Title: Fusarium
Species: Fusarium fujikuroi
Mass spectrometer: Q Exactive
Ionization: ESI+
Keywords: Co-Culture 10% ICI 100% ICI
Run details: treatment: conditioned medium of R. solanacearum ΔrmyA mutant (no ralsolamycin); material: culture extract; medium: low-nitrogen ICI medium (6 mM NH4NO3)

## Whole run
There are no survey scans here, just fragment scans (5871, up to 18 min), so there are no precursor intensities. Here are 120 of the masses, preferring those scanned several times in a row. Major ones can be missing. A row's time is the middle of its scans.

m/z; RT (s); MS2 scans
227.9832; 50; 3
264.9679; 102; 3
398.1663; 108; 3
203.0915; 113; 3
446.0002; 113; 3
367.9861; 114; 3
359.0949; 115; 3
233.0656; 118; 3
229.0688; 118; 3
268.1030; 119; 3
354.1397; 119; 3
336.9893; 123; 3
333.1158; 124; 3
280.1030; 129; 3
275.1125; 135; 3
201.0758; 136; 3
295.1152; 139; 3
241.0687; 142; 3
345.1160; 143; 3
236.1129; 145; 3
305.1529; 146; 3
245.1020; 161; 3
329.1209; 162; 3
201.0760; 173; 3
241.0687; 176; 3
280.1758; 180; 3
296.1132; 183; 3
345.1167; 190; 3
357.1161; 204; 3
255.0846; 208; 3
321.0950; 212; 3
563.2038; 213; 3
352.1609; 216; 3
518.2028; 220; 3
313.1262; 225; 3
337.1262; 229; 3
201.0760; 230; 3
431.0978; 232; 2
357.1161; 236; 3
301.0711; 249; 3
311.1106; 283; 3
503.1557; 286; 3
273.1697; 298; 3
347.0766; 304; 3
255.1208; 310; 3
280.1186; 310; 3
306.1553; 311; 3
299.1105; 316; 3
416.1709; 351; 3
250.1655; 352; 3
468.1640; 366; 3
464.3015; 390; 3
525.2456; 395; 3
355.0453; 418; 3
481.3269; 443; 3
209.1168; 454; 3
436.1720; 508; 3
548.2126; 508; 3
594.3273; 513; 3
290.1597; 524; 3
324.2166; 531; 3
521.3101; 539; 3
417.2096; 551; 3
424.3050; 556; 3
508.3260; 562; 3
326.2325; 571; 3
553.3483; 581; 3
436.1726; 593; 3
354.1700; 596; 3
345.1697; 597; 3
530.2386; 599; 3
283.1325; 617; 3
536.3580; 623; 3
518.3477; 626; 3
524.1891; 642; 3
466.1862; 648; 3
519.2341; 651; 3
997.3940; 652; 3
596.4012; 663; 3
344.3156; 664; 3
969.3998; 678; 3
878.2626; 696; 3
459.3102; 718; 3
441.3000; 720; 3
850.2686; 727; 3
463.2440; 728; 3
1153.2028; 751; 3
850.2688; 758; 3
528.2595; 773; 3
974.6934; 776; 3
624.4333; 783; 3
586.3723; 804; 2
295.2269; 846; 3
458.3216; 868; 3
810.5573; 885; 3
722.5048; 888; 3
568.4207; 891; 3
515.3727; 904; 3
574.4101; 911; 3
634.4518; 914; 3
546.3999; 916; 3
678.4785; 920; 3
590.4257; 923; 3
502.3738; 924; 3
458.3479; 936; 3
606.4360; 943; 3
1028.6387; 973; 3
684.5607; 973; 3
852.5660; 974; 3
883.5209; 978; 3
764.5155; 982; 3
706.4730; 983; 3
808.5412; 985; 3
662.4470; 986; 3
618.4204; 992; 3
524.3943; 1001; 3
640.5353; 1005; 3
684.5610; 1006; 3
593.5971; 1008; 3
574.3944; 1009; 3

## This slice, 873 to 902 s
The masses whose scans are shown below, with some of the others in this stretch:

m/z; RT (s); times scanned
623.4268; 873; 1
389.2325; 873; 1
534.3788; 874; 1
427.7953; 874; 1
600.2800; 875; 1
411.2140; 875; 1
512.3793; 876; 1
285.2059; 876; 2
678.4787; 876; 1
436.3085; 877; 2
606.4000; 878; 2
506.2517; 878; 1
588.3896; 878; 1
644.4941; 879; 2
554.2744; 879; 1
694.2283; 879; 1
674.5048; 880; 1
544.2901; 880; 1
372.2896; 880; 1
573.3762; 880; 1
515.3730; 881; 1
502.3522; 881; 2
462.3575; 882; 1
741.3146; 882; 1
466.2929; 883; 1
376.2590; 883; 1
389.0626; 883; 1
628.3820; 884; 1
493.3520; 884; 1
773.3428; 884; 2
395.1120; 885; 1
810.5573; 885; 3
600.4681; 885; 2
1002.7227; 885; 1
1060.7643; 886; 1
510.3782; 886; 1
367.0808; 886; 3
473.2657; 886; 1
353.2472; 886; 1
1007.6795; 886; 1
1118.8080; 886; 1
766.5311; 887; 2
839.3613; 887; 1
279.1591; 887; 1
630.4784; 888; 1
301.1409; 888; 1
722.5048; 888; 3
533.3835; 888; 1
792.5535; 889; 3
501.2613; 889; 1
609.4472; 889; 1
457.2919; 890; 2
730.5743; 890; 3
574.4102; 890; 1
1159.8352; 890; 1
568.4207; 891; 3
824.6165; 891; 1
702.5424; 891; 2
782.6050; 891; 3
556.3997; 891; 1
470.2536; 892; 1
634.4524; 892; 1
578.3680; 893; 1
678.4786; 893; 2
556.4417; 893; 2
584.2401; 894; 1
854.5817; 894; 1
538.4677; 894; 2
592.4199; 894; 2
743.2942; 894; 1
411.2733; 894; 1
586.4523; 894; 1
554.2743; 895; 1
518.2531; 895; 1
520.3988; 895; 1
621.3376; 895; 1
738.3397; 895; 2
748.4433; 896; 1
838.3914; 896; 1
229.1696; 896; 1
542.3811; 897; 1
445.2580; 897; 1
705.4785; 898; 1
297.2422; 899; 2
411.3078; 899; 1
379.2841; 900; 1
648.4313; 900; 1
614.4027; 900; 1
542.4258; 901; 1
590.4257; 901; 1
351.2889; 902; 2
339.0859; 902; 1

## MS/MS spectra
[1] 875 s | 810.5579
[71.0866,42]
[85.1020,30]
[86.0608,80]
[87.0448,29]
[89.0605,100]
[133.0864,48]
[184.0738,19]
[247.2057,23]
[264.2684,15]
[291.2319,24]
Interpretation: Best ion formula, uncertain: C41H80NO14+. This scan alone may not settle the call.

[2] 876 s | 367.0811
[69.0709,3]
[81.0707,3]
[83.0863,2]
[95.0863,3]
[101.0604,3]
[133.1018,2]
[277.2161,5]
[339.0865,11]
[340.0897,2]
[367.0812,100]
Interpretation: Mass differences fit CO to 339.0865. Best ion formula, uncertain: C20H15O7+. This scan alone may not settle the call.

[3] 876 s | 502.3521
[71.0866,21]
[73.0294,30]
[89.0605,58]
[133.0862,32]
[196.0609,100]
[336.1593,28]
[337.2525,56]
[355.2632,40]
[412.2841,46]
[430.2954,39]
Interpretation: Best ion formula, uncertain: C30H48NO5+. This scan alone may not settle the call.

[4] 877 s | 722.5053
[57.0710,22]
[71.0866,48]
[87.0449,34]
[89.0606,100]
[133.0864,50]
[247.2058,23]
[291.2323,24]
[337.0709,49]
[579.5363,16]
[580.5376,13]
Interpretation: Tentatively CCCCCCCCCc1ccc(OCCOCCOCCOCCOCCOCCOCCOCCOCCOCCOCCO)cc1 or a related isomer (C37H68O12, [M+NH4]+). Class: Phenol ethers.
Possible structures for C37H68O12 [M+NH4]+ (probability):
- CCCCCCCCCc1ccc(OCCOCCOCCOCCOCCOCCOCCOCCOCCOCCOCCO)cc1, p=0.37
- CCCCCCC(C)(C)c1ccc(OCCOCCOCCOCCOCCOCCOCCOCCOCCOCCOCCO)cc1, p=0.11
- CCC(C)CCC(CC)c1ccc(OCCOCCOCCOCCOCCOCCOCCOCCOCCOCCOCCO)cc1, p=0.06
- not listed, p=0.46

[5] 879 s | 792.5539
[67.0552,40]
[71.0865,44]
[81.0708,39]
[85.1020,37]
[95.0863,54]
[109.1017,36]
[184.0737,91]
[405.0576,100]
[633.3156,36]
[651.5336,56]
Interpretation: The ion is C45H79NO8P+. Class: Glycerophospholipids.

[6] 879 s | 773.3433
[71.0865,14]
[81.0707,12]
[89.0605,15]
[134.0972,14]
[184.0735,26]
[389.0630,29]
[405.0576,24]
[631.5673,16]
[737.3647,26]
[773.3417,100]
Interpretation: Low-mass fragments fit 134.0972 C9H12N+, 89.0605 C4H9O2+, 81.0707 C6H9+, 71.0865 C5H11+.

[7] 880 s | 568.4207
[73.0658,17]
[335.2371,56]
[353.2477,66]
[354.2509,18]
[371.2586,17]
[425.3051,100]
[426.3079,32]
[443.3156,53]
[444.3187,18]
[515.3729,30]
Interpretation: Ion C32H58NO7+, likely [M+NH4]+ of C32H54O7; structure open. Some main peaks are unassigned, so the spectrum may be mixed.

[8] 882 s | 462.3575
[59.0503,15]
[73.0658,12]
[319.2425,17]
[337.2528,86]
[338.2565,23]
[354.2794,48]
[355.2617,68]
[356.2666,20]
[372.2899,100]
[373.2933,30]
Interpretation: Assigned product ions: 372.2899 C24H38NO2+, 59.0503 C3H7O+. Ion C28H48NO4+, likely [M+H]+ of C28H47NO4; structure open. Some main peaks are unassigned, so the spectrum may be mixed.

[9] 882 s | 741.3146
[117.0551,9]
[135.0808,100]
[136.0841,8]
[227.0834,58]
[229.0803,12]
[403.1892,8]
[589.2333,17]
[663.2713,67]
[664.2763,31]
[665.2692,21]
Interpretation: Mass differences fit C6H6 to 663.2713. Low-mass fragments fit 135.0808 C9H11O+, 117.0551 C5H9O3+.

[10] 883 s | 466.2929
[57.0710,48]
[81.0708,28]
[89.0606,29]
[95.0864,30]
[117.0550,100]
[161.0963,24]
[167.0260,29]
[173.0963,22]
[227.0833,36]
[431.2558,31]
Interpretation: Low-mass fragments fit 117.0550 C5H9O3+, 95.0864 C7H11+, 89.0606 C4H9O2+, 81.0708 C6H9+.

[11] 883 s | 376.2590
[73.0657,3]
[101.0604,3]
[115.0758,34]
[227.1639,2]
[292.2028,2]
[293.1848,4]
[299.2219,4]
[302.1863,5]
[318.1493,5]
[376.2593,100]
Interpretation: Tentatively CC(C)(C)C(=O)Nc1cc(NC(=O)C(C)(C)C)cc(NC(=O)C(C)(C)C)c1 or a related isomer (C21H33N3O3, [M+H]+).
Possible structures for C21H33N3O3 [M+H]+ (probability):
- CC(C)(C)C(=O)Nc1cc(NC(=O)C(C)(C)C)cc(NC(=O)C(C)(C)C)c1, p=0.22
- not listed, p=0.78

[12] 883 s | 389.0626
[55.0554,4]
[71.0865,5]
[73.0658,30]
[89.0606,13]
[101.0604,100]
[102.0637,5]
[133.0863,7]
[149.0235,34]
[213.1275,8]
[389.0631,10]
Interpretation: Low-mass fragments fit 133.0863 C6H13O3+, 101.0604 C5H9O2+, 89.0606 C4H9O2+, 73.0658 C4H9O+, 71.0865 C5H11+. Tentative formulas, best first: C17H18KO8+, score 0.12.

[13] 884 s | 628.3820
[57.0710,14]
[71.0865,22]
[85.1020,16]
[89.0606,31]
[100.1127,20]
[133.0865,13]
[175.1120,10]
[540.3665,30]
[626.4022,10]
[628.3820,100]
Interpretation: Best ion formula, uncertain: C34H55NNaO8+. This ion alone may not settle the call.

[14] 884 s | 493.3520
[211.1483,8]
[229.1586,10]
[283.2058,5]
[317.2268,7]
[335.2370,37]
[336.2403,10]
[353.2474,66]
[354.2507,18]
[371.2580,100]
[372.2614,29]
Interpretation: Ion C29H49O6+, likely [M+H]+ of C29H48O6; structure open. Some main peaks are unassigned, so the spectrum may be mixed.

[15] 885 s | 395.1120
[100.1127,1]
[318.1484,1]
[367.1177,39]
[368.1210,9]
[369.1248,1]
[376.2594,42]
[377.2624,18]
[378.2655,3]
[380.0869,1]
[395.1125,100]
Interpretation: Mass differences fit CO to 367.1177. Best ion formula, uncertain: C22H19O7+.

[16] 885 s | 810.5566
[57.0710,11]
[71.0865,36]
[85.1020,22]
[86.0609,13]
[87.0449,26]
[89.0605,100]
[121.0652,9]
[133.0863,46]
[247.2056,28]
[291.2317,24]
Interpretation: Tentatively CCCCCCCCCc1ccc(OCCOCCOCCOCCOCCOCCOCCOCCOCCOCCOCCOCCOCCO)cc1 or a related isomer (C41H76O14, [M+NH4]+).
Possible structures for C41H76O14 [M+NH4]+ (probability):
- CCCCCCCCCc1ccc(OCCOCCOCCOCCOCCOCCOCCOCCOCCOCCOCCOCCOCCO)cc1, p=0.23
- CCCCCCC(C)(C)c1ccc(OCCOCCOCCOCCOCCOCCOCCOCCOCCOCCOCCOCCOCCO)cc1, p=0.05
- CCC(C)CCC(CC)c1ccc(OCCOCCOCCOCCOCCOCCOCCOCCOCCOCCOCCOCCOCCO)cc1, p=0.05
- CCCCCC(C)(CC)c1ccc(OCCOCCOCCOCCOCCOCCOCCOCCOCCOCCOCCOCCOCCO)cc1, p=0.03
- not listed, p=0.64

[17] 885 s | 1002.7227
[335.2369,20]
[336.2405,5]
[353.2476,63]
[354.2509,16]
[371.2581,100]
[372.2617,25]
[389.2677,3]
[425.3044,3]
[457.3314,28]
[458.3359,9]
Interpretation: Appears at about the same time as scan 14, and the two masses fit one molecule, C29H48O6, as [M+H]+ there and [2M+NH4]+ here. So this ion is probably C58H100NO12+.

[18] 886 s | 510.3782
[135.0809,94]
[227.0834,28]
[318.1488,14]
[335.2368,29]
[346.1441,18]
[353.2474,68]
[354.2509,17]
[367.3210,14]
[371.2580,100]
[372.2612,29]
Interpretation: Elutes with scan 14, and together they fit one molecule, C29H48O6, as [M+H]+ there and [M+NH4]+ here. That would make the ion C29H52NO6+.

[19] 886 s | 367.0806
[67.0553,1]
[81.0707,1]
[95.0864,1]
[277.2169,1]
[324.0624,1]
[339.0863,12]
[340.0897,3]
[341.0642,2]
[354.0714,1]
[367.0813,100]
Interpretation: Mass differences fit CO to 339.0863. Low-mass fragments fit 95.0864 C7H11+, 81.0707 C6H9+.

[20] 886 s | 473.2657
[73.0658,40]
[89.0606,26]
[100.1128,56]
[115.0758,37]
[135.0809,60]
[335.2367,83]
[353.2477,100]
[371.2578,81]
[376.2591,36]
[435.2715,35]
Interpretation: Low-mass fragments fit 135.0809 C9H11O+, 115.0758 C6H11O2+, 100.1128 C6H14N+, 89.0606 C4H9O2+, 73.0658 C4H9O+.

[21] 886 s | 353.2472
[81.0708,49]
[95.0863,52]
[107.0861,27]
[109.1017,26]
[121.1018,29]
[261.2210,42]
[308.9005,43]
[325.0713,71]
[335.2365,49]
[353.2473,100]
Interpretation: Peaks explained: 121.1018 C9H13+, 107.0861 C8H11+, 95.0863 C7H11+, 81.0708 C6H9+. Best ion formula, uncertain: C24H33O2+. May be an in-source fragment.

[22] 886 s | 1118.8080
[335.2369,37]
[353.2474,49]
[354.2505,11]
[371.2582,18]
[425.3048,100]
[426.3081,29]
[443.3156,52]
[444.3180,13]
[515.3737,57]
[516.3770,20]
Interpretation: Elutes with scan 7, and together they fit one molecule, C32H54O7, as [M+NH4]+ there and [2M+NH4]+ here. So this ion is probably C64H112NO14+.

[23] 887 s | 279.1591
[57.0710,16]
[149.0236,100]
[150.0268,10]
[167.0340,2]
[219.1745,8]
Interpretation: Tentatively Dibutyl phthalate, CCCCOC(=O)c1ccccc1C(=O)OCCCC or a related isomer (C16H22O4, [M+H]+). Class: Benzene and substituted derivatives.

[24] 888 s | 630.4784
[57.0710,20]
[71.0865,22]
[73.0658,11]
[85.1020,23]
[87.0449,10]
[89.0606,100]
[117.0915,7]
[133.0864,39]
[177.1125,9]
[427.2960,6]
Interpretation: Assigned ions: 133.0864 C6H13O3+, 89.0606 C4H9O2+, 85.1020 C6H13+, 71.0865 C5H11+. Tentatively CCCCCCCCCCCOCCOCCOCCOCCOCCOCCOCCOCCOCCOCCO or a related isomer (C31H64O11, [M+NH4]+). Class: Organooxygen compounds.

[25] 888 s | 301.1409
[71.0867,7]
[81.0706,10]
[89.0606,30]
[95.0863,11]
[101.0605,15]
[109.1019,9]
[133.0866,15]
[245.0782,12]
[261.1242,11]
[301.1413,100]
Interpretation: Appears at about the same time as scan 23, and together they fit one molecule, C16H22O4, as [M+H]+ there and [M+Na]+ here. Without that clue: Mass differences fit C4H8 to 245.0782. Low-mass fragments fit 133.0866 C6H13O3+, 101.0605 C5H9O2+, 95.0863 C7H11+, 89.0606 C4H9O2+, 81.0706 C6H9+. Tentative formulas, best first: C11H26O7P+, score 0.27.

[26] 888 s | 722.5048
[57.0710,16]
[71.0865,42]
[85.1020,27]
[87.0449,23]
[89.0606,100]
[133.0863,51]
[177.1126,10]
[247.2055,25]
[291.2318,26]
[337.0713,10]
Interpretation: Tentatively CCCCCCCCCc1ccc(OCCOCCOCCOCCOCCOCCOCCOCCOCCOCCOCCO)cc1 or a related isomer (C37H68O12, [M+NH4]+). Class: Phenol ethers.
Possible structures for C37H68O12 [M+NH4]+ (probability):
- CCCCCCCCCc1ccc(OCCOCCOCCOCCOCCOCCOCCOCCOCCOCCOCCO)cc1, p=0.37
- CCCCCCC(C)(C)c1ccc(OCCOCCOCCOCCOCCOCCOCCOCCOCCOCCOCCO)cc1, p=0.11
- CCC(C)CCC(CC)c1ccc(OCCOCCOCCOCCOCCOCCOCCOCCOCCOCCOCCO)cc1, p=0.06
- not listed, p=0.46

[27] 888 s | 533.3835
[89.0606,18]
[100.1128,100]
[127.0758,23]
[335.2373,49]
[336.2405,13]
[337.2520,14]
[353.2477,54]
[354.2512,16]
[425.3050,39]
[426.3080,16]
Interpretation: Elutes with scan 7, and the two masses fit one molecule, C32H54O7, as [M+NH4]+ there and [M+H-H2O]+ here. That would make the ion C32H53O6+.

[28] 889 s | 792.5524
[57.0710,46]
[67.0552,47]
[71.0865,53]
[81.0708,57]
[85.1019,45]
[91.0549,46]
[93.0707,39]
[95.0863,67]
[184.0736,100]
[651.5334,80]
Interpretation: Mass differences fit C2H8NO4P to 651.5334. Assigned product ions: 184.0736 C5H15NO4P+, 95.0863 C7H11+, 81.0708 C6H9+, 71.0865 C5H11+. Best ion formula, uncertain: C45H79NO8P+. Class: Glycerophospholipids.

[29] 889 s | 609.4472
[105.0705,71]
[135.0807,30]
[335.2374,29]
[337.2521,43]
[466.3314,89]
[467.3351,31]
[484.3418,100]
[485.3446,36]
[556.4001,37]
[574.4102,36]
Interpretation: Ion C34H61N2O7+, likely [M+NH4]+ of C34H57NO7; structure open.

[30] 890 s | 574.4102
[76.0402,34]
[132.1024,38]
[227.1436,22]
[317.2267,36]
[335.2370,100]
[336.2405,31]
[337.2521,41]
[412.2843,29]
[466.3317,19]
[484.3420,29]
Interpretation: Elutes with scan 29, and the two masses fit one molecule, C34H57NO7, as [M+NH4]+ there and [M+H-H2O]+ here. That would make the ion C34H56NO6+.

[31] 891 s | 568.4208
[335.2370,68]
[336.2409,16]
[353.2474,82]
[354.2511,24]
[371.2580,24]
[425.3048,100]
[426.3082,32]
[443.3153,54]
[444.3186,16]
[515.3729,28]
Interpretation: Ion C32H58NO7+, likely [M+NH4]+ of C32H54O7; structure open. Some main peaks are unassigned, so the spectrum may be mixed.

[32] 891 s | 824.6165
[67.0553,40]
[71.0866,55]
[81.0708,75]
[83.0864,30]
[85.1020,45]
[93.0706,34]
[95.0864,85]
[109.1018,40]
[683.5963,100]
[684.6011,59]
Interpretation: The ion is C47H87NO8P+. Class: Glycerophospholipids.

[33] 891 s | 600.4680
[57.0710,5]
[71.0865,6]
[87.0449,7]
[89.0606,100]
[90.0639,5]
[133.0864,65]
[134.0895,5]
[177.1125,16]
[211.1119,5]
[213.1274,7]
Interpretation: C30H62O10, [M+NH4]+: Polidocanol or an isomer (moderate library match). O(CCOCCCCCCCCCCCC)CCOCCOCCOCCOCCOCCOCCOCCO Chain, branch and double-bond positions are not determined. Class: Organic oxygen compounds / Organooxygen compounds.

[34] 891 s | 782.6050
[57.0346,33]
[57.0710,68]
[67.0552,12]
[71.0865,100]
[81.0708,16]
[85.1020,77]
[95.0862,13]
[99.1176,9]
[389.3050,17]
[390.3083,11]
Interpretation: Best ion formula, uncertain: C45H85NO7P+. Class: Glycerophospholipids.

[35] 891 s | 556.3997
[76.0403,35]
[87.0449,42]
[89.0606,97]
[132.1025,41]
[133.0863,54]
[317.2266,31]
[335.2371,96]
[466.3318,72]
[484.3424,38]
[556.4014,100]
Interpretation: Appears at about the same time as scan 29, and the two masses fit one molecule, C34H57NO7, as [M+NH4]+ there and [M+H-2H2O]+ here. From this scan alone: Low-mass fragments fit 133.0863 C6H13O3+, 132.1025 C6H14NO2+, 89.0606 C4H9O2+, 87.0449 C4H7O2+, 76.0403 C2H6NO2+.

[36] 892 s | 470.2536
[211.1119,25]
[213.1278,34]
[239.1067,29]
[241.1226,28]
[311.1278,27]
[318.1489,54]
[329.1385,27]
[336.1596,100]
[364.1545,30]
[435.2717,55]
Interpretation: Assigned product ions: 336.1596 C21H22NO3+, 241.1226 C16H17O2+, 239.1067 C16H15O2+, 213.1278 C15H17O+. Best ion formula, uncertain: C27H36NO6+.
Possible structures for C27H35NO6 [M+H]+ (probability):
- CCOC1OC(C(=O)NCc2ccccc2)=CC(c2ccccc2)C1CCOCCOCCO, p=0.14
- not listed, p=0.86

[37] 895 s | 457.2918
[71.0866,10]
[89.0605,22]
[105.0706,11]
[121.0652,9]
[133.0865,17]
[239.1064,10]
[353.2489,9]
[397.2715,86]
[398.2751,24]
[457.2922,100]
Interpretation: Ion C26H42NaO5+, likely [M+Na]+ of C26H42O5; structure open.

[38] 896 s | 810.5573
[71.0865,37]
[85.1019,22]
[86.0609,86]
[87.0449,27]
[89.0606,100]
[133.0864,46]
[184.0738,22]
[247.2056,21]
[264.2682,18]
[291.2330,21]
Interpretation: Best ion formula, uncertain: C41H80NO14+. This scan alone may not settle the call.

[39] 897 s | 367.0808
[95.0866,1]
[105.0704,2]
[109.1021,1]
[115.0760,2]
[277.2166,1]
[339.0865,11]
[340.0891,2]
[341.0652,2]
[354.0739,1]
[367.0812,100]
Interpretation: C20H15O7+ fits the precursor's mass; [M+H]+ of C20H14O7. Structure not assigned.

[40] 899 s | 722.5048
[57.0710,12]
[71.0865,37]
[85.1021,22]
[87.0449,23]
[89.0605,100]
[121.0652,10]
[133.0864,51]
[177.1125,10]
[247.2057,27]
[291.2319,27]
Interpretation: Assigned product ions: 291.2319 C19H31O2+, 133.0864 C6H13O3+, 89.0605 C4H9O2+, 71.0865 C5H11+. Tentatively CCCCCCCCCc1ccc(OCCOCCOCCOCCOCCOCCOCCOCCOCCOCCOCCO)cc1 or a related isomer (C37H68O12, [M+NH4]+). Class: Phenol ethers.
Possible structures for C37H68O12 [M+NH4]+ (probability):
- CCCCCCCCCc1ccc(OCCOCCOCCOCCOCCOCCOCCOCCOCCOCCOCCO)cc1, p=0.37
- CCCCCCC(C)(C)c1ccc(OCCOCCOCCOCCOCCOCCOCCOCCOCCOCCOCCO)cc1, p=0.11
- CCC(C)CCC(CC)c1ccc(OCCOCCOCCOCCOCCOCCOCCOCCOCCOCCOCCO)cc1, p=0.06
- not listed, p=0.46

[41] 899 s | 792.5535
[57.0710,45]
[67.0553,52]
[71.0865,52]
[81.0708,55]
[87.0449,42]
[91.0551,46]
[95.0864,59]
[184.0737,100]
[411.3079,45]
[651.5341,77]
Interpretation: The ion is C45H79NO8P+. Class: Glycerophospholipids.

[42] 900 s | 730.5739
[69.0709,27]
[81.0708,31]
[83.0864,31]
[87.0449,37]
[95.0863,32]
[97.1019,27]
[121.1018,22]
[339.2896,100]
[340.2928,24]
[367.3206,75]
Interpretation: The ion is C41H81NO7P+. Class: Glycerophospholipids.

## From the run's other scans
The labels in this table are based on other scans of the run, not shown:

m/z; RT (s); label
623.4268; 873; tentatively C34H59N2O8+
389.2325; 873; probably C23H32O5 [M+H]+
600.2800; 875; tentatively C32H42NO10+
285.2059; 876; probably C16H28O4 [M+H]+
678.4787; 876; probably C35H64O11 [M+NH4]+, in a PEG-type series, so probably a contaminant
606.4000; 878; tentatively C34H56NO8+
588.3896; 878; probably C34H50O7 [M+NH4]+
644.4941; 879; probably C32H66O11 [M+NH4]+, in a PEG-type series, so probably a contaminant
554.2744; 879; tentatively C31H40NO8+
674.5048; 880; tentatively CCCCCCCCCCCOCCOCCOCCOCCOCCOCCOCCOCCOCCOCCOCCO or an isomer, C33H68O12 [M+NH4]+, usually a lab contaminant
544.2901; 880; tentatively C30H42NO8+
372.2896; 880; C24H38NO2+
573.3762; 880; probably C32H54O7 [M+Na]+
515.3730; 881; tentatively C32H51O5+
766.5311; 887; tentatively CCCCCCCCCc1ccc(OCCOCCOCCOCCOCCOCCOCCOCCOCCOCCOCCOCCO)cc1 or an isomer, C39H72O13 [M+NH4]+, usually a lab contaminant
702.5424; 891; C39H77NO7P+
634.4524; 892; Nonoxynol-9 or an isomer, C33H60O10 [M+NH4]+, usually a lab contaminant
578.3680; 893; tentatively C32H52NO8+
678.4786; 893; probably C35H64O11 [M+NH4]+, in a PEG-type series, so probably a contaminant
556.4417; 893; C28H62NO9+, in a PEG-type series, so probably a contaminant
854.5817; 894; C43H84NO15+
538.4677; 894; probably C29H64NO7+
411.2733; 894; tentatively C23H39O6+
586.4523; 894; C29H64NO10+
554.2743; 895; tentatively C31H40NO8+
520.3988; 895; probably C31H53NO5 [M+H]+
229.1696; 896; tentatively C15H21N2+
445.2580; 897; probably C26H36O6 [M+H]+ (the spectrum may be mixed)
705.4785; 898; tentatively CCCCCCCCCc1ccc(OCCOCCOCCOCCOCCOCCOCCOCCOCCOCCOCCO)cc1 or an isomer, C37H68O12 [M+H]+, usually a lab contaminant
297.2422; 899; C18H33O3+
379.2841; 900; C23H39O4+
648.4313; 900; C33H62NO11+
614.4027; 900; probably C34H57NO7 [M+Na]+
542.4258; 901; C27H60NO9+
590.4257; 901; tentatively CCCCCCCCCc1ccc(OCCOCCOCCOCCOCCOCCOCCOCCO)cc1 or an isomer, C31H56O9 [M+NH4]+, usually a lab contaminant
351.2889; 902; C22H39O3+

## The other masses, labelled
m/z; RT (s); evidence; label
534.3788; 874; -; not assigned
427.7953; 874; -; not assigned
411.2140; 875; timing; probably [M+Na]+ of the molecule that gives 389.2325 (C23H32O5)
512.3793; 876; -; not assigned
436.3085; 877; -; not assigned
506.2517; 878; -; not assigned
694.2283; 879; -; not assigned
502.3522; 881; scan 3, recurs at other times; tentatively C30H48NO5+ (perhaps background, or a peak's tail)
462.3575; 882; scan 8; probably C28H47NO4 [M+H]+ (the spectrum may be mixed)
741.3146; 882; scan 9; not assigned
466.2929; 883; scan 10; not assigned
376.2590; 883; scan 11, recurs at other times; tentatively CC(C)(C)C(=O)Nc1cc(NC(=O)C(C)(C)C)cc(NC(=O)C(C)(C)C)c1 or an isomer, C21H33N3O3 [M+H]+, usually a lab contaminant (perhaps background, or a peak's tail)
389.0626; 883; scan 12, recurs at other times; not assigned (perhaps background, or a peak's tail)
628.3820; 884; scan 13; tentatively C34H55NNaO8+
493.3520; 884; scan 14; probably C29H48O6 [M+H]+ (the spectrum may be mixed)
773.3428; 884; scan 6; not assigned
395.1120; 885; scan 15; tentatively C22H19O7+
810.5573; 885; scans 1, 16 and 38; tentatively CCCCCCCCCc1ccc(OCCOCCOCCOCCOCCOCCOCCOCCOCCOCCOCCOCCOCCO)cc1 or an isomer, C41H76O14 [M+NH4]+, usually a lab contaminant
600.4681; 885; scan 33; tentatively Polidocanol or an isomer, C30H62O10 [M+NH4]+, usually a lab contaminant
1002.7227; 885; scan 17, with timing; probably [2M+NH4]+ of the molecule that gives 493.3520 (C29H48O6)
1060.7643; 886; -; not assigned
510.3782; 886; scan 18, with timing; probably [M+NH4]+ of the molecule that gives 493.3520 (C29H48O6)
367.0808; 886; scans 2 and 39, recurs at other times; probably C20H14O7 [M+H]+ (perhaps background, or a peak's tail)
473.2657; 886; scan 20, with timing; probably [M+K]+ of the molecule that gives 457.2919 (C26H42O5)
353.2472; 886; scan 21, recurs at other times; tentatively C24H33O2+ (perhaps background, or a peak's tail)
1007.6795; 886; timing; probably [2M+Na]+ of the molecule that gives 493.3520 (C29H48O6)
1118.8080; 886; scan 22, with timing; probably [2M+NH4]+ of the molecule that gives 568.4207 (C32H54O7)
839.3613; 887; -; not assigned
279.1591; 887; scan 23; tentatively Dibutyl phthalate or an isomer, C16H22O4 [M+H]+, usually a lab contaminant
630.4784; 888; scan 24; tentatively CCCCCCCCCCCOCCOCCOCCOCCOCCOCCOCCOCCOCCOCCO or an isomer, C31H64O11 [M+NH4]+, usually a lab contaminant
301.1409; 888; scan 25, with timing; probably [M+Na]+ of the molecule that gives 279.1591 (tentatively Dibutyl phthalate or an isomer), usually a lab contaminant
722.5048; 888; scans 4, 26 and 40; tentatively CCCCCCCCCc1ccc(OCCOCCOCCOCCOCCOCCOCCOCCOCCOCCOCCO)cc1 or an isomer, C37H68O12 [M+NH4]+, usually a lab contaminant
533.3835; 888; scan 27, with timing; probably [M+H-H2O]+ of the molecule that gives 568.4207 (C32H54O7)
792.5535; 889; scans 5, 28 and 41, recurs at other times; C45H79NO8P+ (perhaps background, or a peak's tail)
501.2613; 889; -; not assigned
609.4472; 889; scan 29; probably C34H57NO7 [M+NH4]+
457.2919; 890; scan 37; probably C26H42O5 [M+Na]+
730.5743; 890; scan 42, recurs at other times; C41H81NO7P+ (perhaps background, or a peak's tail)
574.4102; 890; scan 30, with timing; probably [M+H-H2O]+ of the molecule that gives 609.4472 (C34H57NO7)
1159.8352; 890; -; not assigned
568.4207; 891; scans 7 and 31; probably C32H54O7 [M+NH4]+ (the spectrum may be mixed)
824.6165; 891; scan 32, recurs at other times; C47H87NO8P+ (perhaps background, or a peak's tail)
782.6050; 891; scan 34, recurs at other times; tentatively C45H85NO7P+ (perhaps background, or a peak's tail)
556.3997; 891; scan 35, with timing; probably [M+H-2H2O]+ of the molecule that gives 609.4472 (C34H57NO7)
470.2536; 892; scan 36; tentatively C27H36NO6+
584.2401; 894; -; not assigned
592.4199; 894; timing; probably [M+H]+ of the molecule that gives 609.4472 (C34H57NO7)
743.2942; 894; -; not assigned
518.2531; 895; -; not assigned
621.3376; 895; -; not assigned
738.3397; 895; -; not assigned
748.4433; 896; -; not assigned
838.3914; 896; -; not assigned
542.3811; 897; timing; probably [M+Na]+ of the molecule that gives 520.3988 (C31H53NO5)
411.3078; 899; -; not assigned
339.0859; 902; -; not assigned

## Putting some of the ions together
- At 873 s, 2 masses probably come from one molecule, C23H32O5: 389.2325 [M+H]+ and 411.2140 [M+Na]+.
- At 884 s, 4 masses probably come from one molecule, C29H48O6: 493.3520 [M+H]+, 510.3782 [M+NH4]+, 1007.6795 [2M+Na]+ and 1002.7227 [2M+NH4]+.
- At 887 s, 2 masses probably come from one molecule, tentatively Dibutyl phthalate or an isomer (C16H22O4), usually a lab contaminant: 279.1591 [M+H]+ and 301.1409 [M+Na]+.
- At 889 s, 4 masses probably come from one molecule, C34H57NO7: 609.4472 [M+NH4]+, 592.4199 [M+H]+, 574.4102 [M+H-H2O]+ and 556.3997 [M+H-2H2O]+.
- At 890 s, 2 masses probably come from one molecule, C26H42O5: 457.2919 [M+Na]+ and 473.2657 [M+K]+.
- At 891 s, 3 masses probably come from one molecule, C32H54O7: 568.4207 [M+NH4]+, 533.3835 [M+H-H2O]+ and 1118.8080 [2M+NH4]+.
- At 895 s, 2 masses probably come from one molecule, C31H53NO5: 520.3988 [M+H]+ and 542.3811 [M+Na]+.